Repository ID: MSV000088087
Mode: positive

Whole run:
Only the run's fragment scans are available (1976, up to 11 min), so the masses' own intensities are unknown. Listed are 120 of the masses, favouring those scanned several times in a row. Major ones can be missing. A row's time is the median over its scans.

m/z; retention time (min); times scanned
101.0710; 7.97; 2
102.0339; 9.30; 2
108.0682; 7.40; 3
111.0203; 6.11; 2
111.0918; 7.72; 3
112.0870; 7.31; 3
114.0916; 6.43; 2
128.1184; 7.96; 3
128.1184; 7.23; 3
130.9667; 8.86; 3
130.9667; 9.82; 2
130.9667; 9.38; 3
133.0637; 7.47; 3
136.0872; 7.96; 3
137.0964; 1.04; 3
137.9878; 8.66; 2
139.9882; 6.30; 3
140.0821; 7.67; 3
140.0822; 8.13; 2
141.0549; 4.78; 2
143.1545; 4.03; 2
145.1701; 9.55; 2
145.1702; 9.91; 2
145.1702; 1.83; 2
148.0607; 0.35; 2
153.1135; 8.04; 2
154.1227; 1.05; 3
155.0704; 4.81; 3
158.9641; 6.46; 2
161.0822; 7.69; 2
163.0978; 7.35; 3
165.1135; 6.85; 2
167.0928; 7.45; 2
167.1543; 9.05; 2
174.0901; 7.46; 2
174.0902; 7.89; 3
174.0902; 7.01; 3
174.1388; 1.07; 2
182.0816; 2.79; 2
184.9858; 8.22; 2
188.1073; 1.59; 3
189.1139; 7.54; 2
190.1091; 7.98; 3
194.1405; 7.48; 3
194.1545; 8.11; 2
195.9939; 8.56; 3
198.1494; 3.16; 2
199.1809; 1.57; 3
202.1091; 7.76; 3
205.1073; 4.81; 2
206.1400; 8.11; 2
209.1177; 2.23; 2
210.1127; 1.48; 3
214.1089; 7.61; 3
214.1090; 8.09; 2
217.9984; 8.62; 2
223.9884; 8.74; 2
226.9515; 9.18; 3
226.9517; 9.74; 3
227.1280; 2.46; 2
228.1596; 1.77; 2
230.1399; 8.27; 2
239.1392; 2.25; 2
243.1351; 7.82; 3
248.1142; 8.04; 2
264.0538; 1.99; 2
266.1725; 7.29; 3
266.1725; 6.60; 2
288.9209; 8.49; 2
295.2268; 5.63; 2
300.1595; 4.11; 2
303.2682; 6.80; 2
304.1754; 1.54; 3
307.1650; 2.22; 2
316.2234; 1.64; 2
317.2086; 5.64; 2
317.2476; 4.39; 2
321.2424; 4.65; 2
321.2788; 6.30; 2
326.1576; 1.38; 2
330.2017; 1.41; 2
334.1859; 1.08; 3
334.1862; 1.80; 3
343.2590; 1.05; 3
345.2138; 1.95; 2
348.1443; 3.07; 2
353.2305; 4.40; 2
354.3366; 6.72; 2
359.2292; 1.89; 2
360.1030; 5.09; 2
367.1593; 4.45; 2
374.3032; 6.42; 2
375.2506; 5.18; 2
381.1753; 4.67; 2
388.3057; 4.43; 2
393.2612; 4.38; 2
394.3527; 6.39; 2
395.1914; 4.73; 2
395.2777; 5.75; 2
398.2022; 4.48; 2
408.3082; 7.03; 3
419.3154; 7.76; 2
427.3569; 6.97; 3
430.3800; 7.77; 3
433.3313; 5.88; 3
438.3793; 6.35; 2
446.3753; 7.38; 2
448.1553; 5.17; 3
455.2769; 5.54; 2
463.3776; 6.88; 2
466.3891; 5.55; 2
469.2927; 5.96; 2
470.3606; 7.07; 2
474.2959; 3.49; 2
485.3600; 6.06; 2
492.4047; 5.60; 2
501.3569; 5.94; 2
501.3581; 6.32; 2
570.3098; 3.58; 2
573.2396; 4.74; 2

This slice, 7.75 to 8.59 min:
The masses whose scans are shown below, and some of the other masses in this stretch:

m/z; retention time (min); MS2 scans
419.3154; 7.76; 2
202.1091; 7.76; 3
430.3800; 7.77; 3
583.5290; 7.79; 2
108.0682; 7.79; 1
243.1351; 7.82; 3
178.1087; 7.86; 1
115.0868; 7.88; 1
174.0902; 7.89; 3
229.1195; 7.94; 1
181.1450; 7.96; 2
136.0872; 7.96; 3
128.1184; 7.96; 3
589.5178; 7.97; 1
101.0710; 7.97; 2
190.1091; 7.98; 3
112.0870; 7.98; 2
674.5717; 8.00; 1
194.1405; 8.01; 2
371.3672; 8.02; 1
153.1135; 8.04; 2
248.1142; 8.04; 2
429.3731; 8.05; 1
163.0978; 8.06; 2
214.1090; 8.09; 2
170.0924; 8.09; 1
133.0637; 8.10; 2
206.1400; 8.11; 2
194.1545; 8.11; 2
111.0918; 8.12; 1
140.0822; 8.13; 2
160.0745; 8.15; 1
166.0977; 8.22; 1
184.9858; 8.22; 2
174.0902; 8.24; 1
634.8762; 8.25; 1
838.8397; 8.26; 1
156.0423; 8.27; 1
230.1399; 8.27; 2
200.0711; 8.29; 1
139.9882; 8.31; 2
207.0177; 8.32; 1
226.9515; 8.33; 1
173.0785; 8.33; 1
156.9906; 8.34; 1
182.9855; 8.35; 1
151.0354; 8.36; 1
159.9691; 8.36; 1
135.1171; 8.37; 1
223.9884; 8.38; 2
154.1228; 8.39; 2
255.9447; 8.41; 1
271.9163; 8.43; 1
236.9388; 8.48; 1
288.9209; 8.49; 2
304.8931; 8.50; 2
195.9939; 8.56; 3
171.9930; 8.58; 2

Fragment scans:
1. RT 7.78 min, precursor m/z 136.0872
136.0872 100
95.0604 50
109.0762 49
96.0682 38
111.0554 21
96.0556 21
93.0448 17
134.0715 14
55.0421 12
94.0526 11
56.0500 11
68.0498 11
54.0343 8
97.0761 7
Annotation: Ion formula C7H10N3+; adduct and structure open. Confidence 0.94.
Assigned peaks: 136.0872: precursor; 109.0762: C6H9N2+ loss of HCN; 97.0761: C5H9N2+ loss of C2HN; 96.0556: C4H6N3+ loss of C3H4; 95.0604: C5H7N2+ loss of C2H3N; 94.0526: C5H6N2+•; 93.0448: C5H5N2+ loss of C2H5N; 68.0498: C4H6N+ loss of C3H4N2; 56.0500: C3H6N+ loss of C4H4N2; 54.0343: C3H4N+ loss of C4H6N2

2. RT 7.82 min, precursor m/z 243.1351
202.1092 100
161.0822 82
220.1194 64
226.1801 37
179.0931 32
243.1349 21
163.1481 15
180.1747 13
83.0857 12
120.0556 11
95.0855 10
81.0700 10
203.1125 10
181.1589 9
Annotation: Ion formula C12H15N6+; adduct and structure open. Another ion of the same compound would help confirm this. Confidence 0.97.
Assigned peaks: 243.1349: precursor; 202.1092: C10H12N5+ loss of C2H3N; 161.0822: C8H9N4+ loss of C4H6N2; 120.0556: C6H6N3+; 95.0855: C7H11+; 83.0857: C6H11+; 81.0700: C6H9+

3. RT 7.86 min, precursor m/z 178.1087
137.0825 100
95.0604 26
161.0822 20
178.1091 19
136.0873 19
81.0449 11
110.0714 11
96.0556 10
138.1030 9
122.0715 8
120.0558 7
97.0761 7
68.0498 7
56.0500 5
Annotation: Ion formula C8H12N5+; adduct and structure open. Confidence 1.00.
Assigned peaks: 178.1091: precursor; 161.0822: C8H9N4+ loss of NH3; 138.1030: C7H12N3+ loss of CN2; 137.0825: C6H9N4+ loss of C2H3N; 136.0873: C7H10N3+ loss of CH2N2; 122.0715: C6H8N3+ loss of C2H4N2; 120.0558: C6H6N3+ loss of C2H6N2; 110.0714: C5H8N3+ loss of C3H4N2; 97.0761: C5H9N2+ loss of C3H3N3; 96.0556: C4H6N3+ loss of C4H6N2; 95.0604: C5H7N2+ loss of C3H5N3; 81.0449: C4H5N2+ loss of C4H7N3; 68.0498: C4H6N+; 56.0500: C3H6N+

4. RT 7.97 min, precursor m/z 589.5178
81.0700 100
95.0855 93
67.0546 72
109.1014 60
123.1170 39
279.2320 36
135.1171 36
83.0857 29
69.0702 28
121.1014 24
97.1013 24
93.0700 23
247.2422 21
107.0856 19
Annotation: Likely formula C38H70O5 ([M+H-H2O]+, ion C38H69O4+). Confidence 0.86. Class: Glycerolipids.
Assigned peaks: 279.2320: C18H31O2+; 247.2422: C18H31+; 135.1171: C10H15+; 123.1170: C9H15+; 121.1014: C9H13+; 109.1014: C8H13+; 107.0856: C8H11+; 97.1013: C7H13+; 95.0855: C7H11+; 93.0700: C7H9+; 83.0857: C6H11+; 81.0700: C6H9+; 69.0702: C5H9+; 67.0546: C5H7+

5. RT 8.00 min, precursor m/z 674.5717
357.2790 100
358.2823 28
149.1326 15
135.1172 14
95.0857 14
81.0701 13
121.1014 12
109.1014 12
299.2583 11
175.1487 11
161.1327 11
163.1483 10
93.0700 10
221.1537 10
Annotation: Likely formula C42H72O5 ([M+NH4]+, ion C42H76NO5+). Confidence 0.91.
Possible structures for C42H72O5 [M+NH4]+ (probability): CCCCCCCCC=CCCCCCCCC(=O)OC1CC2CC(O)CCC2(C)C2CCC3(C)C(C(C)CCC(=O)O)CCC3C12 (0.16); CCCCCCCCC=CCCCCCCCC(=O)OC1CCC2(C)C(C1)CC(O)C1C2CCC2(C)C(C(C)CCC(=O)O)CCC12 (in silico) (0.06); something else (0.78)
Assigned peaks: 357.2790: C24H37O2+; 299.2583: C18H35O3+; 221.1537: C14H21O2+; 175.1487: C13H19+; 163.1483: C12H19+; 161.1327: C12H17+; 149.1326: C11H17+; 135.1172: C10H15+; 121.1014: C9H13+; 109.1014: C8H13+; 95.0857: C7H11+; 93.0700: C7H9+; 81.0701: C6H9+

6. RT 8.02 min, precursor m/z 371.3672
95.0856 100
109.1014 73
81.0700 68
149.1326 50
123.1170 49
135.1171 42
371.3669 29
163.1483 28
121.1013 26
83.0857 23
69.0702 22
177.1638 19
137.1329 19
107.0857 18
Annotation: Ion formula C27H47+; adduct and structure open. Confidence 1.00.
Assigned peaks: 371.3669: precursor; 177.1638: C13H21+; 163.1483: C12H19+; 149.1326: C11H17+; 137.1329: C10H17+; 135.1171: C10H15+; 123.1170: C9H15+; 121.1013: C9H13+; 109.1014: C8H13+; 107.0857: C8H11+; 95.0856: C7H11+; 83.0857: C6H11+; 81.0700: C6H9+; 69.0702: C5H9+

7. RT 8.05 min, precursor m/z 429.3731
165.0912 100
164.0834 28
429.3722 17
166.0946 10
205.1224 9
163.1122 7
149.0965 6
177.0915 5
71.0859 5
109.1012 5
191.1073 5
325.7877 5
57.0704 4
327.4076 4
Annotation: Ion formula C29H49O2+; adduct and structure open. Confidence 0.98.
Possible structures for C29H48O2 [M+H]+ (probability): Cc1c(C)c2c(c(C)c1O)CCC(C)(C=CCC(C)CCCC(C)CCCC(C)C)O2 (0.26); something else (0.74)
Assigned peaks: 429.3722: precursor; 205.1224: C13H17O2+; 191.1073: C12H15O2+; 177.0915: C11H13O2+; 165.0912: C10H13O2+; 164.0834: C10H12O2+•; 163.1122: C11H15O+; 149.0965: C10H13O+; 109.1012: C8H13+; 71.0859: C5H11+; 57.0704: C4H9+

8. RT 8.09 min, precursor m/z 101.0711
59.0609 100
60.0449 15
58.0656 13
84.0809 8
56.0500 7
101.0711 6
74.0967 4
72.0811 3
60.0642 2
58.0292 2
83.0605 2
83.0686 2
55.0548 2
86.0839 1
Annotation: Likely formula C4H8N2O ([M+H]+, ion C4H9N2O+). Confidence 0.81.
Assigned peaks: 101.0711: precursor; 60.0449: C2H6NO+ loss of C2H3N; 59.0609: C2H7N2+ loss of C2H2O; 58.0656: C3H8N+ loss of HNCO; 56.0500: C3H6N+ loss of CH3NO

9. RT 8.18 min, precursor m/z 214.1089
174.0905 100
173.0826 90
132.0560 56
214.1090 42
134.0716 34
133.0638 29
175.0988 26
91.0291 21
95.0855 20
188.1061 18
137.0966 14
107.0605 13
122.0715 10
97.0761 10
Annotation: Ion formula C11H12N5+; adduct and structure open. Confidence 0.96.
Assigned peaks: 214.1090: precursor; 188.1061: C10H12N4+•; 175.0988: C9H11N4+ loss of C2HN; 174.0905: C9H10N4+•; 173.0826: C9H9N4+ loss of C2H3N; 134.0716: C7H8N3+ loss of C4H4N2; 133.0638: C7H7N3+•; 132.0560: C7H6N3+ loss of C4H6N2; 122.0715: C6H8N3+ loss of C5H4N2; 107.0605: C6H7N2+; 97.0761: C5H9N2+; 91.0291: C5H3N2+

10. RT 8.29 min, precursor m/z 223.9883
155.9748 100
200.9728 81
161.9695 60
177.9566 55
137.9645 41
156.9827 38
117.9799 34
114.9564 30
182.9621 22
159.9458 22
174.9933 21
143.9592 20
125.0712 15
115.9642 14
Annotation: Likely inorganic or metal-containing ion. Confidence 0.80.

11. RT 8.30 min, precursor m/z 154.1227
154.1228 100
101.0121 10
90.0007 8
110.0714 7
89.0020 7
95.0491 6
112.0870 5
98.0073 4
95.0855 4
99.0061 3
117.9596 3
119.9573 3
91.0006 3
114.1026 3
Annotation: Tentative composition C9H16NO+. Another ion of the same compound would help confirm this.

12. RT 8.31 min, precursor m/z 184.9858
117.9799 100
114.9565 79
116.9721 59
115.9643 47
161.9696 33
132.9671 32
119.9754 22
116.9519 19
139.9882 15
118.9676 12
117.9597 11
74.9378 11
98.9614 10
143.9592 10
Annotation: Likely inorganic or metal-containing ion. Confidence 0.80.

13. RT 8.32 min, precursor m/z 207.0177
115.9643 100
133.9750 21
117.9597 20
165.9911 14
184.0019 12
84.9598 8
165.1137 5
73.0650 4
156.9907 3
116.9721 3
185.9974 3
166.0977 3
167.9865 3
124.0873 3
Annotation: Likely inorganic or metal-containing ion. Confidence 0.80.

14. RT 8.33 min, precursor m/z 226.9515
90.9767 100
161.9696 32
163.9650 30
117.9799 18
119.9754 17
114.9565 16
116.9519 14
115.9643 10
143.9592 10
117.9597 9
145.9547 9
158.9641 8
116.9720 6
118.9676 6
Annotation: Likely salt cluster ion. Confidence 0.80.

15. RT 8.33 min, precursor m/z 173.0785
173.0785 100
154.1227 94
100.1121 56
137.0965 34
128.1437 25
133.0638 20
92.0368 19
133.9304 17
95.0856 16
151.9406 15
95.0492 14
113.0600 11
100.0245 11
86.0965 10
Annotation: No confident match or formula.

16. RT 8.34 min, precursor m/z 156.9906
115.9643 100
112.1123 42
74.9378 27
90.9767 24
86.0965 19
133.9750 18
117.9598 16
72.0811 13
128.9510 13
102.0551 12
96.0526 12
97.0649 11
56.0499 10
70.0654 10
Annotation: Likely inorganic or metal-containing ion. This scan alone may not settle the call. Confidence 0.78.

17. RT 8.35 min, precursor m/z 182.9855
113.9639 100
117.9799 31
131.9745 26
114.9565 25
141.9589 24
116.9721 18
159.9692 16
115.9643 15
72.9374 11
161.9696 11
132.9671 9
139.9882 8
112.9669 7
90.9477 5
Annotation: Likely inorganic or metal-containing ion. Confidence 0.80.

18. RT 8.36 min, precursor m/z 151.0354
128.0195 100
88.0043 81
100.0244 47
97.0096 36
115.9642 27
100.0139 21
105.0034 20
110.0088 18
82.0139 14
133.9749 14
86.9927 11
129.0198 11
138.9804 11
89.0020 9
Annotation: Likely magnesium adduct ion: MgC5H7N2O2+. This scan alone may not settle the call. Confidence 0.77.

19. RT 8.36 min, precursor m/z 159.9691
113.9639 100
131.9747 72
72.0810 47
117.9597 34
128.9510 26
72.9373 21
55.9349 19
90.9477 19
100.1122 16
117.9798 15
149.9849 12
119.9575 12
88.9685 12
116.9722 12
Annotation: Likely inorganic or metal-containing ion. Confidence 0.80.

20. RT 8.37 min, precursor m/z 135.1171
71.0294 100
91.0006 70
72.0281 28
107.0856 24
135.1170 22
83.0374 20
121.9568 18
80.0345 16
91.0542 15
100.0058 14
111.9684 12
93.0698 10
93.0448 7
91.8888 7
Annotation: Tentative composition C10H15+. Possibly formed in the source. Much of the strong signal is not assigned to this ion.

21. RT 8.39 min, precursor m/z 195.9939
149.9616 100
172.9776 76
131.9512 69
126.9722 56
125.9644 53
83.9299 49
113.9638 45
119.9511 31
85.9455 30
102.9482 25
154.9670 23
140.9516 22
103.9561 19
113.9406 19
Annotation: Likely inorganic or metal-containing ion. Confidence 0.80.

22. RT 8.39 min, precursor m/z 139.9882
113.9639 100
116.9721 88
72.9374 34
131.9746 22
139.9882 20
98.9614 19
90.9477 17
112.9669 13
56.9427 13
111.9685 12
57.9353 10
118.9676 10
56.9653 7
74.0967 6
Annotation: Likely inorganic or metal-containing ion. Confidence 0.80.

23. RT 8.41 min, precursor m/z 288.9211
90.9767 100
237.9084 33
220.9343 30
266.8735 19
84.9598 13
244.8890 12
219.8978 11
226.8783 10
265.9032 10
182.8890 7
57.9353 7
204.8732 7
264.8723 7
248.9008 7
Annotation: Likely inorganic or metal-containing ion. This scan alone may not settle the call. Confidence 0.78.

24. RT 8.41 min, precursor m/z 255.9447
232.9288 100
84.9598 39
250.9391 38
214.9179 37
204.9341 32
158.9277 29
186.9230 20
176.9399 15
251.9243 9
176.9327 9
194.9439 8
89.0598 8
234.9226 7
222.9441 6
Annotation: Likely inorganic or metal-containing ion. Confidence 0.80.

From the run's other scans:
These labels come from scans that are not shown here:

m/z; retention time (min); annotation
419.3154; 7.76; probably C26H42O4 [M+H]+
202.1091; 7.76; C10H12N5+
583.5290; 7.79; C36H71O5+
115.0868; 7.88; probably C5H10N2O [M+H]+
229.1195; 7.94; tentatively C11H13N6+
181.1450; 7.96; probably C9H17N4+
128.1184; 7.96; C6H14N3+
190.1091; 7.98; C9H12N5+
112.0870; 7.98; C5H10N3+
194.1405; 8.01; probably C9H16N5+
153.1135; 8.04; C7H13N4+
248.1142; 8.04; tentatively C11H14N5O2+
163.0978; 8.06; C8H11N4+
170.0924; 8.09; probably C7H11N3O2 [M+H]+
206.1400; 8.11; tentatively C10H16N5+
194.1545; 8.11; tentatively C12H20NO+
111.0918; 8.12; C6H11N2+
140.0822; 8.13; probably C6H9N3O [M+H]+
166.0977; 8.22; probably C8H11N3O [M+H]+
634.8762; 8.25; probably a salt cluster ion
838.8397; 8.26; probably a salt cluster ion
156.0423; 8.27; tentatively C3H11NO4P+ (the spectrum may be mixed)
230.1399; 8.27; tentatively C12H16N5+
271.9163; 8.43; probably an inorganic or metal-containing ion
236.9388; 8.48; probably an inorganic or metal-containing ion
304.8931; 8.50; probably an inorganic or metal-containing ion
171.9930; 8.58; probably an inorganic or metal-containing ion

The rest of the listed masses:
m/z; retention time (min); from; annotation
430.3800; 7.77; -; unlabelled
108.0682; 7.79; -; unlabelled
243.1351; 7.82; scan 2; probably C12H15N6+
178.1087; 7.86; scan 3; C8H12N5+
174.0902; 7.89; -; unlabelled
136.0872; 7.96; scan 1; C7H10N3+
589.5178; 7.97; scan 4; probably C38H70O5 [M+H-H2O]+
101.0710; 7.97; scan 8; probably C4H8N2O [M+H]+
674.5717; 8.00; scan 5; probably C42H72O5 [M+NH4]+
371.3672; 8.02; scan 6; C27H47+
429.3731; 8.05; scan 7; C29H49O2+
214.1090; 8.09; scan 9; C11H12N5+
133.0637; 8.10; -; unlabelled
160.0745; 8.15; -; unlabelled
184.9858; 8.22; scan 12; probably an inorganic or metal-containing ion
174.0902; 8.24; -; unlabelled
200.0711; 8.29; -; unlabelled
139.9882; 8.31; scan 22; probably an inorganic or metal-containing ion
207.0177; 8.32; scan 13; probably an inorganic or metal-containing ion
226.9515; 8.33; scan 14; probably a salt cluster ion
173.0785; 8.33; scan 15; unlabelled
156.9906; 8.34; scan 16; probably an inorganic or metal-containing ion
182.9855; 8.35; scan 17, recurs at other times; probably an inorganic or metal-containing ion (perhaps background, or a peak's tail)
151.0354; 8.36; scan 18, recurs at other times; probably a magnesium adduct ion (perhaps background, or a peak's tail)
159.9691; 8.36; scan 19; probably an inorganic or metal-containing ion
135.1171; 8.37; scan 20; tentatively C10H15+ (the spectrum may be mixed)
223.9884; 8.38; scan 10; probably an inorganic or metal-containing ion
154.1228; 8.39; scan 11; tentatively C9H16NO+
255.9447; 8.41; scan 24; probably an inorganic or metal-containing ion
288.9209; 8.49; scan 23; probably an inorganic or metal-containing ion
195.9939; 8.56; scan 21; probably an inorganic or metal-containing ion